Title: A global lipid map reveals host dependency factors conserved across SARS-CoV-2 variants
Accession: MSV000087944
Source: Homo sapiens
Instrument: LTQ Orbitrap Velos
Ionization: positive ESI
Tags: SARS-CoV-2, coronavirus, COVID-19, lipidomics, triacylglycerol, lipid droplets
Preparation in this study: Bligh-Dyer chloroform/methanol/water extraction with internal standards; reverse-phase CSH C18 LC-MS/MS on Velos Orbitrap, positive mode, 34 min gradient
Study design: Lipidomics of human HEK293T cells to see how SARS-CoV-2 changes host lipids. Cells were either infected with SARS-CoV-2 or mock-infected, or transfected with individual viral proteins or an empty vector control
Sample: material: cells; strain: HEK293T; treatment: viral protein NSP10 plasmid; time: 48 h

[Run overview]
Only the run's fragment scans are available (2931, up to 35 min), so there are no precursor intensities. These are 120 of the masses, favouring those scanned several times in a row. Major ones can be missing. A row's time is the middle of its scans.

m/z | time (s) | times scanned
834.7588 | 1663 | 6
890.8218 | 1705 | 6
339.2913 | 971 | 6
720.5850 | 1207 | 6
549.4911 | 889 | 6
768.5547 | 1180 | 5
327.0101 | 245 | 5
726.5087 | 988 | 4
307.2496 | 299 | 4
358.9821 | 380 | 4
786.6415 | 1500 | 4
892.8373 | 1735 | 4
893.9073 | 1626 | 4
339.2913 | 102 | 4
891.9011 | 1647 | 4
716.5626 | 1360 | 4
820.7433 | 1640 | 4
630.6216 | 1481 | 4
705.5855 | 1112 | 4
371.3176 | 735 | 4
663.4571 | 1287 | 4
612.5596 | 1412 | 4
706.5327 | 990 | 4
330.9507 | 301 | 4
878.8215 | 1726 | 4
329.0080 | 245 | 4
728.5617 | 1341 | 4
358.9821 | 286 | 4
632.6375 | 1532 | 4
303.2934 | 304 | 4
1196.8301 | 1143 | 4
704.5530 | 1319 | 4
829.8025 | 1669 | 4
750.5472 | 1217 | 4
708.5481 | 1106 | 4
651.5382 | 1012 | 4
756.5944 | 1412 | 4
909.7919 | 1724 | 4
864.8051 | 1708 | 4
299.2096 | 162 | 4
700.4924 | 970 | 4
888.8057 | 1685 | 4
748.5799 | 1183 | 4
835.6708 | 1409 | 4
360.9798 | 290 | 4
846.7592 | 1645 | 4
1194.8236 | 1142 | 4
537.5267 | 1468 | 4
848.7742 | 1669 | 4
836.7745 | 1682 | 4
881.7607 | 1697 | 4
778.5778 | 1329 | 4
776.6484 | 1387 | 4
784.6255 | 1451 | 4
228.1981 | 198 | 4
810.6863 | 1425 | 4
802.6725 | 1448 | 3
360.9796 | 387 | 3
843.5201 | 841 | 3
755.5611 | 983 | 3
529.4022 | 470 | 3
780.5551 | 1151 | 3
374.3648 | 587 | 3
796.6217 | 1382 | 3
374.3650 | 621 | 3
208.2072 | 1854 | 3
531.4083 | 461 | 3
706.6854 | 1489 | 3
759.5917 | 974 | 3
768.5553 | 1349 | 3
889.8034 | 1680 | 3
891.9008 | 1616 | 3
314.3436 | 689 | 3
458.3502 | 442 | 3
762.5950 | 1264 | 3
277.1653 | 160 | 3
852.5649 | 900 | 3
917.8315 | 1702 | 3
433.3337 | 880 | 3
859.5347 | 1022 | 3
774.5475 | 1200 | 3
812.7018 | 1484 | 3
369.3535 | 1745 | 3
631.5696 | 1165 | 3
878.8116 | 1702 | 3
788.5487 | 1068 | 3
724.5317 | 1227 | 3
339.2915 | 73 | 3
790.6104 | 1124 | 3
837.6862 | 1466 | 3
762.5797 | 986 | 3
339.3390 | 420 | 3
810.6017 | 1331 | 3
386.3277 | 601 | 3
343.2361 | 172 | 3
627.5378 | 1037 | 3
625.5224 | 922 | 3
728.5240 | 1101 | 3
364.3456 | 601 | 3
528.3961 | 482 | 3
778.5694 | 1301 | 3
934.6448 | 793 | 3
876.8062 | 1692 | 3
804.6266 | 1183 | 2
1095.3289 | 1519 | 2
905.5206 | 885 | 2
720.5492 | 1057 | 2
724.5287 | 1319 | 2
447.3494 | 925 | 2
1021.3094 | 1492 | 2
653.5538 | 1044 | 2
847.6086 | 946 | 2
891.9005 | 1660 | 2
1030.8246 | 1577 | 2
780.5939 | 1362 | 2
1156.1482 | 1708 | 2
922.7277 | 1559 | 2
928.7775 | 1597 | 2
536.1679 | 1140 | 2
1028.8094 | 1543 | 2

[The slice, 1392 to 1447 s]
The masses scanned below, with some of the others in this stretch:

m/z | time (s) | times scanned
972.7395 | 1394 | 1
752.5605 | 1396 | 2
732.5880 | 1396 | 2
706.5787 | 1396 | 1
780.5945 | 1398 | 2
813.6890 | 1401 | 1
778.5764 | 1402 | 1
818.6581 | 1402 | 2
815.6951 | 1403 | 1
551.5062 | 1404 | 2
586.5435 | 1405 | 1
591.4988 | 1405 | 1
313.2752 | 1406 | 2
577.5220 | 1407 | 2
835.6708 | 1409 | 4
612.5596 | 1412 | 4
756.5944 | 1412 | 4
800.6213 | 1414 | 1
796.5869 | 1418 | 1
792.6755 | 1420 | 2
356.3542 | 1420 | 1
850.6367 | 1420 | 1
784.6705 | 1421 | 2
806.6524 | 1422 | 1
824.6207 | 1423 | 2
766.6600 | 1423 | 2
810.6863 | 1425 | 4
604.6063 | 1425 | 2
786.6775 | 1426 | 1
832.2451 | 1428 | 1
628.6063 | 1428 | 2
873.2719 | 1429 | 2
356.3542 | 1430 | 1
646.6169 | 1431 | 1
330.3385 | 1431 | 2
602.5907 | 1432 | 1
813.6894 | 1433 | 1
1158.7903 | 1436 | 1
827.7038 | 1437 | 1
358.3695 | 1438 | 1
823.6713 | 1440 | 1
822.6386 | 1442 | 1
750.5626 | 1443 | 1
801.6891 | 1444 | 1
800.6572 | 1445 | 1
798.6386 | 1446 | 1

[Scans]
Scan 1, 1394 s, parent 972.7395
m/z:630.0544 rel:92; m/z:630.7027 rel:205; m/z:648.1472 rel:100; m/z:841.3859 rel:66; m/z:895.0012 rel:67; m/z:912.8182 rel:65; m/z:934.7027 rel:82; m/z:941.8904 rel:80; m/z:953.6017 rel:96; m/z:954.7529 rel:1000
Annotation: Ion formula probably C54H102NO13+. This scan alone may not settle the call.

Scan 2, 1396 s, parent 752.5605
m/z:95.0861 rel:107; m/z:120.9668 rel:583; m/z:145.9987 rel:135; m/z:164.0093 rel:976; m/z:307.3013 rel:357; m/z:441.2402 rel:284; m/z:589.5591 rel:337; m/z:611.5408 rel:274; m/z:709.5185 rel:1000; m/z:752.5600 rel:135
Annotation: C41H80NNaO7P+; most likely C41H80NO7P as [M+Na]+. No structure assigned. This scan alone may not settle the call. Estimated probability 0.71.
Peak assignments:
  752.5600 = C41H80NNaO7P+ (precursor)
  709.5185 = C39H75NaO7P+
  611.5408 = C39H72NaO3+
  589.5591 = C39H73O3+
  441.2402 = C21H39NaO6P+
  307.3013 = C21H39O+
  164.0093 = C2H8NNaO4P+
  145.9987 = C2H6NNaO3P+
  95.0861 = C7H11+

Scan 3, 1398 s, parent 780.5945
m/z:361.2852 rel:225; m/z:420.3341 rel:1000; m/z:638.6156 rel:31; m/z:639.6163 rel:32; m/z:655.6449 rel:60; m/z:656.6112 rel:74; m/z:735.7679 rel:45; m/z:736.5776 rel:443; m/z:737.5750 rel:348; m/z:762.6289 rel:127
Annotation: Ion formula probably C45H83NO7P+. This scan alone may not settle the call.

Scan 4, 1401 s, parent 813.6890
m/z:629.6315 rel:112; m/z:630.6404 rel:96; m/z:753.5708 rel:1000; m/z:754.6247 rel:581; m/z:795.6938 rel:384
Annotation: Ion formula probably C47H94N2O6P+. This scan alone may not settle the call. Much of the strong signal is not assigned to this ion.

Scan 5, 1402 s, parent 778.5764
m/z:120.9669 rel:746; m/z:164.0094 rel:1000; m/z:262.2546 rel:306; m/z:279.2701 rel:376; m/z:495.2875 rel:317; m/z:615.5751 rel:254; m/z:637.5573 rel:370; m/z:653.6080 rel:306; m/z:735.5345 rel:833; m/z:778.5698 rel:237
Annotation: C43H82NNaO7P+; most likely C43H82NO7P as [M+Na]+. No structure assigned. Estimated probability 0.78. Class: Glycerophospholipids.
Peak assignments:
  778.5698 = C43H82NNaO7P+ (precursor)
  735.5345 = C41H77NaO7P+
  615.5751 = C41H75O3+
  495.2875 = C25H45NaO6P+
  279.2701 = C19H35O+
  262.2546 = C18H32N+
  164.0094 = C2H8NNaO4P+

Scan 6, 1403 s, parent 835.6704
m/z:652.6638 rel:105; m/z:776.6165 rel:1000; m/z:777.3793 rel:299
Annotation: Ion formula C47H93N2NaO6P+; adduct and structure open. This scan alone may not settle the call.

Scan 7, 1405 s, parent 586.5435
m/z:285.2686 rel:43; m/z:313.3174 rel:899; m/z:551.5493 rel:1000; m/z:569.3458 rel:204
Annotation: Ion formula C35H72NO5+; adduct and structure open. This scan alone may not settle the call. Much of the strong signal is not assigned to this ion.

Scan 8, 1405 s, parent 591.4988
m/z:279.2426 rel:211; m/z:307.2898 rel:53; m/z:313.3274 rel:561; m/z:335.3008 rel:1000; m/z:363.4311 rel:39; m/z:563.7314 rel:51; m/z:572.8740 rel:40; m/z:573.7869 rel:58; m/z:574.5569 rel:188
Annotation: Ion formula C35H68NaO5+; adduct and structure open. This ion alone may not settle the call.

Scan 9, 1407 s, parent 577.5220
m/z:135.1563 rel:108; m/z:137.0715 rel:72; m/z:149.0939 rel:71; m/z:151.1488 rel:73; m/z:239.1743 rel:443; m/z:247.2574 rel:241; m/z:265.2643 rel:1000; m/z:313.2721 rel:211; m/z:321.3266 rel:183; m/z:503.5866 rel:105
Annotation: Ion formula C37H69O4+; adduct and structure open. This scan alone may not settle the call. Much of the strong signal is not assigned to this ion.

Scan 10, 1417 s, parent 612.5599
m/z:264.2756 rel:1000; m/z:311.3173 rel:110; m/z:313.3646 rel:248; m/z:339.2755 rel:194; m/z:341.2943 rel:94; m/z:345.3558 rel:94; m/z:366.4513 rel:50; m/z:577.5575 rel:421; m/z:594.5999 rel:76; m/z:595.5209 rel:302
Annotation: Ion formula C37H74NO5+; adduct and structure open. This scan alone may not settle the call. Much of the strong signal is not assigned to this ion.

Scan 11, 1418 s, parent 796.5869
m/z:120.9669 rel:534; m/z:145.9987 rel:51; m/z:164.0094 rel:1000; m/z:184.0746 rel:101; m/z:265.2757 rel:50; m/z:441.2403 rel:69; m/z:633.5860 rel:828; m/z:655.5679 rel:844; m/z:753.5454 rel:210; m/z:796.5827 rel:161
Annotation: Ion formula probably C43H84NNaO8P+. Estimated probability 0.71. Class: Glycerophospholipids.
Peak assignments:
  796.5827 = C43H84NNaO8P+ (precursor)
  753.5454 = C41H79NaO8P+
  655.5679 = C41H76NaO4+
  633.5860 = C41H77O4+
  441.2403 = C21H39NaO6P+
  164.0094 = C2H8NNaO4P+
  145.9987 = C2H6NNaO3P+

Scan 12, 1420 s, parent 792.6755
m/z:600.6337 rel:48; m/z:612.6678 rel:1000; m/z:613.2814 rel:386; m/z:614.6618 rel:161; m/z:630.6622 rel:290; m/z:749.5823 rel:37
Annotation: Ion formula C48H90NO7+; adduct and structure open. This scan alone may not settle the call.

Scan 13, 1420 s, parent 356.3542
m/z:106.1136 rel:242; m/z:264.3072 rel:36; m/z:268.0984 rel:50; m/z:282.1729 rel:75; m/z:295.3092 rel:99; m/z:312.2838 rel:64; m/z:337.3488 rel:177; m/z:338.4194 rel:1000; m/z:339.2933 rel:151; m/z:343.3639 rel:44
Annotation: Ion formula C22H46NO2+; adduct and structure open. Much of the strong signal is not assigned to this ion.

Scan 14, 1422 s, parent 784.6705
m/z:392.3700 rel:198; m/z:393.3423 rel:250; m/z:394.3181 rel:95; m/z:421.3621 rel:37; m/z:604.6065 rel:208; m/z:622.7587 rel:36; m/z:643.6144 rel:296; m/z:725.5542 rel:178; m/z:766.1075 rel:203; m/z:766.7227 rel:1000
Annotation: Ion formula probably C46H90NO8+. Much of the strong signal is not assigned to this ion.

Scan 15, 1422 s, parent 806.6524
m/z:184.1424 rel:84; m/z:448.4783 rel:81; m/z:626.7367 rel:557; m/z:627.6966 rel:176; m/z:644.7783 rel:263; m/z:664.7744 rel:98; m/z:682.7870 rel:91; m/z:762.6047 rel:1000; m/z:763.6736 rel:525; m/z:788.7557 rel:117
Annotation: Ion formula probably C46H89NNaO8+. This ion alone may not settle the call.

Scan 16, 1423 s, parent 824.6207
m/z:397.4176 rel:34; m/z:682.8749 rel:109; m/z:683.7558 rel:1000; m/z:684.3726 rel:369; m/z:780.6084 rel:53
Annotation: Ion formula probably C47H87NO8P+. Much of the strong signal is not assigned to this ion.

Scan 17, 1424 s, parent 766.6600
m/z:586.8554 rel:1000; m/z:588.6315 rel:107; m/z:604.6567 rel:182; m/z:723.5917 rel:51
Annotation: Ion formula C46H88NO7+; adduct and structure open. This scan alone may not settle the call. Much of the strong signal is not assigned to this ion.

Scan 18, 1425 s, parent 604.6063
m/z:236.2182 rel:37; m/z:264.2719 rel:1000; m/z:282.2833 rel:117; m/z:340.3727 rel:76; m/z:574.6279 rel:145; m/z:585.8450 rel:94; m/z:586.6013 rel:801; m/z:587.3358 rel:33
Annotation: Ion formula probably C40H78NO2+. Much of the strong signal is not assigned to this ion.

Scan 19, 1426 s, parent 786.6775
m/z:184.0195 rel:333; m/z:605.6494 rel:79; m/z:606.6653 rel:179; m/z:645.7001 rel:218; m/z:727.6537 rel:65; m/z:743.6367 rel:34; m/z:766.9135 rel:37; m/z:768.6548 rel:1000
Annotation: Ion formula probably C46H90NO8+. What was isolated is the M+2 isotope of that ion.

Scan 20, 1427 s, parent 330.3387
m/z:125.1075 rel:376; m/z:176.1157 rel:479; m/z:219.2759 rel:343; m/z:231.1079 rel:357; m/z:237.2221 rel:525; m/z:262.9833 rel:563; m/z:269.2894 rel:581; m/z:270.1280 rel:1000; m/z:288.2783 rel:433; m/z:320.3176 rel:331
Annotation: Ion formula probably C20H44NO2+. Much of the strong signal is not assigned to this ion.

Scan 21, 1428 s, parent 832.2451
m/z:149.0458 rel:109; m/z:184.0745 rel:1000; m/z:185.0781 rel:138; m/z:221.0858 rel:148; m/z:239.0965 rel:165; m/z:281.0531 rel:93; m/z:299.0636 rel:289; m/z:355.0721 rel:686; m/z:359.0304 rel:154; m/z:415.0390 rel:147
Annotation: Reads as siloxane background ion. Estimated probability 0.95.

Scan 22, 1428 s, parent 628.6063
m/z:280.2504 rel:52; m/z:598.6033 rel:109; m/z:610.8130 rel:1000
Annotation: Ion formula C42H78NO2+; adduct and structure open. This scan alone may not settle the call. Much of the strong signal is not assigned to this ion.

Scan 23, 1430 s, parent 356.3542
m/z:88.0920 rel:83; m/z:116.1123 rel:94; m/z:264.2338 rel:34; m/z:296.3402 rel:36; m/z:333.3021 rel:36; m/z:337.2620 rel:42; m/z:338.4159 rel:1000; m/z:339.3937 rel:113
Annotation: Ion formula C22H46NO2+; adduct and structure open. Much of the strong signal is not assigned to this ion.

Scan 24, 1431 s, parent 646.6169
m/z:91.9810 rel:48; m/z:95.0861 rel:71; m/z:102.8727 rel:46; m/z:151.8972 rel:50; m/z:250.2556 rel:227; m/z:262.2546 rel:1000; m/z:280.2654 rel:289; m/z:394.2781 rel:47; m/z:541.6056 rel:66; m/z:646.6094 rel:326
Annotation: C42H80NO3+; most likely C42H79NO3 as [M+H]+. No structure assigned. This scan alone may not settle the call. Estimated probability 0.88.
Peak assignments:
  646.6094 = C42H80NO3+ (precursor)
  280.2654 = C18H34NO+
  262.2546 = C18H32N+
  95.0861 = C7H11+

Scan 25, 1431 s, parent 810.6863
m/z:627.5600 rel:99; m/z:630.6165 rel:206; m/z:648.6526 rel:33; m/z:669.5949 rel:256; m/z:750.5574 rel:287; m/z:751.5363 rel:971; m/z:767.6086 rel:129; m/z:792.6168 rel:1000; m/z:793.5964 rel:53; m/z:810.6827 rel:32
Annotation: Ion formula probably C48H92NO8+. This scan alone may not settle the call. Much of the strong signal is not assigned to this ion.

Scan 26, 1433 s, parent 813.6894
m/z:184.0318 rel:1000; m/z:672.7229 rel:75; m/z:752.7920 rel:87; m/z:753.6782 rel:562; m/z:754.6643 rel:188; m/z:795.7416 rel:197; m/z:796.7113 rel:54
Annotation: C47H94N2O6P+; most likely C47H93N2O6P as [M+H]+. No structure assigned. Estimated probability 0.79. Class: Sphingolipids. This scan alone may not settle the call.

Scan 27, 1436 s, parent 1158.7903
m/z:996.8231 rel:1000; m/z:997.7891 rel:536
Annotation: Ion formula probably C60H113NNaO18+. This ion alone may not settle the call. Estimated probability 0.69.

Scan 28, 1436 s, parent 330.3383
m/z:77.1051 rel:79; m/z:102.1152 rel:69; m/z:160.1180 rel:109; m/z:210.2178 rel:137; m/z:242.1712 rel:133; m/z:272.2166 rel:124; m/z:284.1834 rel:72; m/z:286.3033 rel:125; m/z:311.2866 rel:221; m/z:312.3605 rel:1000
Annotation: Ion formula probably C20H44NO2+. Much of the strong signal is not assigned to this ion.

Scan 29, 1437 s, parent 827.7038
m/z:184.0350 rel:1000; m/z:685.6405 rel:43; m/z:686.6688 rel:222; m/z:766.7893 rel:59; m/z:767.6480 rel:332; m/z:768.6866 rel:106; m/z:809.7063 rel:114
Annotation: Ion formula probably C48H96N2O6P+. This scan alone may not settle the call.

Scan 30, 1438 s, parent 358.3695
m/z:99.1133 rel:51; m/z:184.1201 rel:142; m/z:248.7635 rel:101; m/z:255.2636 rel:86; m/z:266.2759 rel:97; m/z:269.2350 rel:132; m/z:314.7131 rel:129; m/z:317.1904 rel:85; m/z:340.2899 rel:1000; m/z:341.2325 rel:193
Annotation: Ion formula probably C22H48NO2+. This scan alone may not settle the call.

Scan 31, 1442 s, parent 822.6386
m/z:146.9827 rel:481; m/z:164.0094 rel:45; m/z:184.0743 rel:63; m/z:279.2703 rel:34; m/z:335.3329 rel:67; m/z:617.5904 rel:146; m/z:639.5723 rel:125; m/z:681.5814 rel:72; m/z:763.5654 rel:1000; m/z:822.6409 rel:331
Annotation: C46H90NNaO7P+; most likely C46H90NO7P as [M+Na]+. No structure assigned. Estimated probability 0.74.
Peak assignments:
  822.6409 = C46H90NNaO7P+ (precursor)
  763.5654 = C43H81NaO7P+
  639.5723 = C41H76NaO3+
  617.5904 = C41H77O3+
  335.3329 = C23H43O+
  164.0094 = C2H8NNaO4P+
  146.9827 = C2H5NaO4P+

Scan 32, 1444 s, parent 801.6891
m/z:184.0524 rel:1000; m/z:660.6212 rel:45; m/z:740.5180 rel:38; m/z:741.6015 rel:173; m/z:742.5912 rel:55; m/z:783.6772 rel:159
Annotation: Likely the lipid SM 41:1;O2 (C46H93N2O6P, [M+H]+). This scan alone may not settle the call. Estimated probability 0.78.
Peak assignments:
  783.6772 = C46H92N2O5P+

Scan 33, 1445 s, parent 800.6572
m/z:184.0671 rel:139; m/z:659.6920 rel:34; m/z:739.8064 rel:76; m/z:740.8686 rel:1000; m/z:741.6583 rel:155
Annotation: Comes out with scan 31, and together they fit one molecule, C46H90NO7P, as [M+Na]+ there and [M+H]+ here. So this ion is probably C46H91NO7P+.

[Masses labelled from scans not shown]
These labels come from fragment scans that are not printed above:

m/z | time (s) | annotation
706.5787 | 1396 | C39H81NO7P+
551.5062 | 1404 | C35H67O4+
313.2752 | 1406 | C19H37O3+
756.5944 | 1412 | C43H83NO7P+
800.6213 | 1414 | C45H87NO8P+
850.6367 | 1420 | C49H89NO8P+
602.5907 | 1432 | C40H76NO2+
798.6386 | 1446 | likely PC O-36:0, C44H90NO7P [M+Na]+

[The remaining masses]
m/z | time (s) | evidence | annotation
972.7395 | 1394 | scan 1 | tentatively C54H102NO13+
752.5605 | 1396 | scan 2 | probably C41H80NO7P [M+Na]+
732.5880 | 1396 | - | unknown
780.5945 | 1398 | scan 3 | tentatively C45H83NO7P+
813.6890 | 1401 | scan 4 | tentatively C47H94N2O6P+ (the spectrum may be mixed)
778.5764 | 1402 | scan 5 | probably C43H82NO7P [M+Na]+
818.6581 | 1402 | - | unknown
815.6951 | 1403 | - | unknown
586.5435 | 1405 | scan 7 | probably C35H72NO5+ (the spectrum may be mixed)
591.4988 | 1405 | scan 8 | probably C35H68NaO5+
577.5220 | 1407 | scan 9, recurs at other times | probably C37H69O4+ (the spectrum may be mixed) (perhaps background, or a peak's tail)
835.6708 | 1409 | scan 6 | probably C47H93N2NaO6P+
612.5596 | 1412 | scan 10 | probably C37H74NO5+ (the spectrum may be mixed)
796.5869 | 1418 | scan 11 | tentatively C43H84NNaO8P+
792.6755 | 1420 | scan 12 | probably C48H90NO7+
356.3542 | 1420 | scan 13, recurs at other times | probably C22H46NO2+ (the spectrum may be mixed) (perhaps background, or a peak's tail)
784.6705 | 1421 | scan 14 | tentatively C46H90NO8+ (the spectrum may be mixed)
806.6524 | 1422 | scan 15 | tentatively C46H89NNaO8+
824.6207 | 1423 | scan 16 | tentatively C47H87NO8P+ (the spectrum may be mixed)
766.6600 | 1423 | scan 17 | probably C46H88NO7+ (the spectrum may be mixed)
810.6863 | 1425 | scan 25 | tentatively C48H92NO8+ (the spectrum may be mixed)
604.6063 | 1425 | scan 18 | tentatively C40H78NO2+ (the spectrum may be mixed)
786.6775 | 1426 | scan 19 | perhaps an isotope peak of C46H90NO8+
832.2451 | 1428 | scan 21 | probably a siloxane background ion
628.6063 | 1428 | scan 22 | probably C42H78NO2+ (the spectrum may be mixed)
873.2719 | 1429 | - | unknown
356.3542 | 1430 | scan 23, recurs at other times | probably C22H46NO2+ (the spectrum may be mixed) (perhaps background, or a peak's tail)
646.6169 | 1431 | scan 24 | probably C42H79NO3 [M+H]+
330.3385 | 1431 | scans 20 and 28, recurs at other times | tentatively C20H44NO2+ (the spectrum may be mixed) (perhaps background, or a peak's tail)
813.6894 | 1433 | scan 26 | probably C47H93N2O6P [M+H]+
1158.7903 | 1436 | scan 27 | tentatively C60H113NNaO18+
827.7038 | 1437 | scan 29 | tentatively C48H96N2O6P+
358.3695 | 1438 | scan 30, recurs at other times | tentatively C22H48NO2+ (perhaps background, or a peak's tail)
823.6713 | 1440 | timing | probably [M+Na]+ of the molecule that gives 801.6891 (likely SM 41:1;O2)
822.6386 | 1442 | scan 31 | probably C46H90NO7P [M+Na]+
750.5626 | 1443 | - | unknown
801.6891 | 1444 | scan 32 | likely SM 41:1;O2, C46H93N2O6P [M+H]+
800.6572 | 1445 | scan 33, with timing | probably [M+H]+ of the molecule that gives 822.6386 (C46H90NO7P)

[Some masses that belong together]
- At 1442 s, 2 masses probably come from one molecule, C46H90NO7P: 822.6386 [M+Na]+ and 800.6572 [M+H]+.
- At 1444 s, 2 masses probably come from one molecule, likely SM 41:1;O2 (C46H93N2O6P): 801.6891 [M+H]+ and 823.6713 [M+Na]+.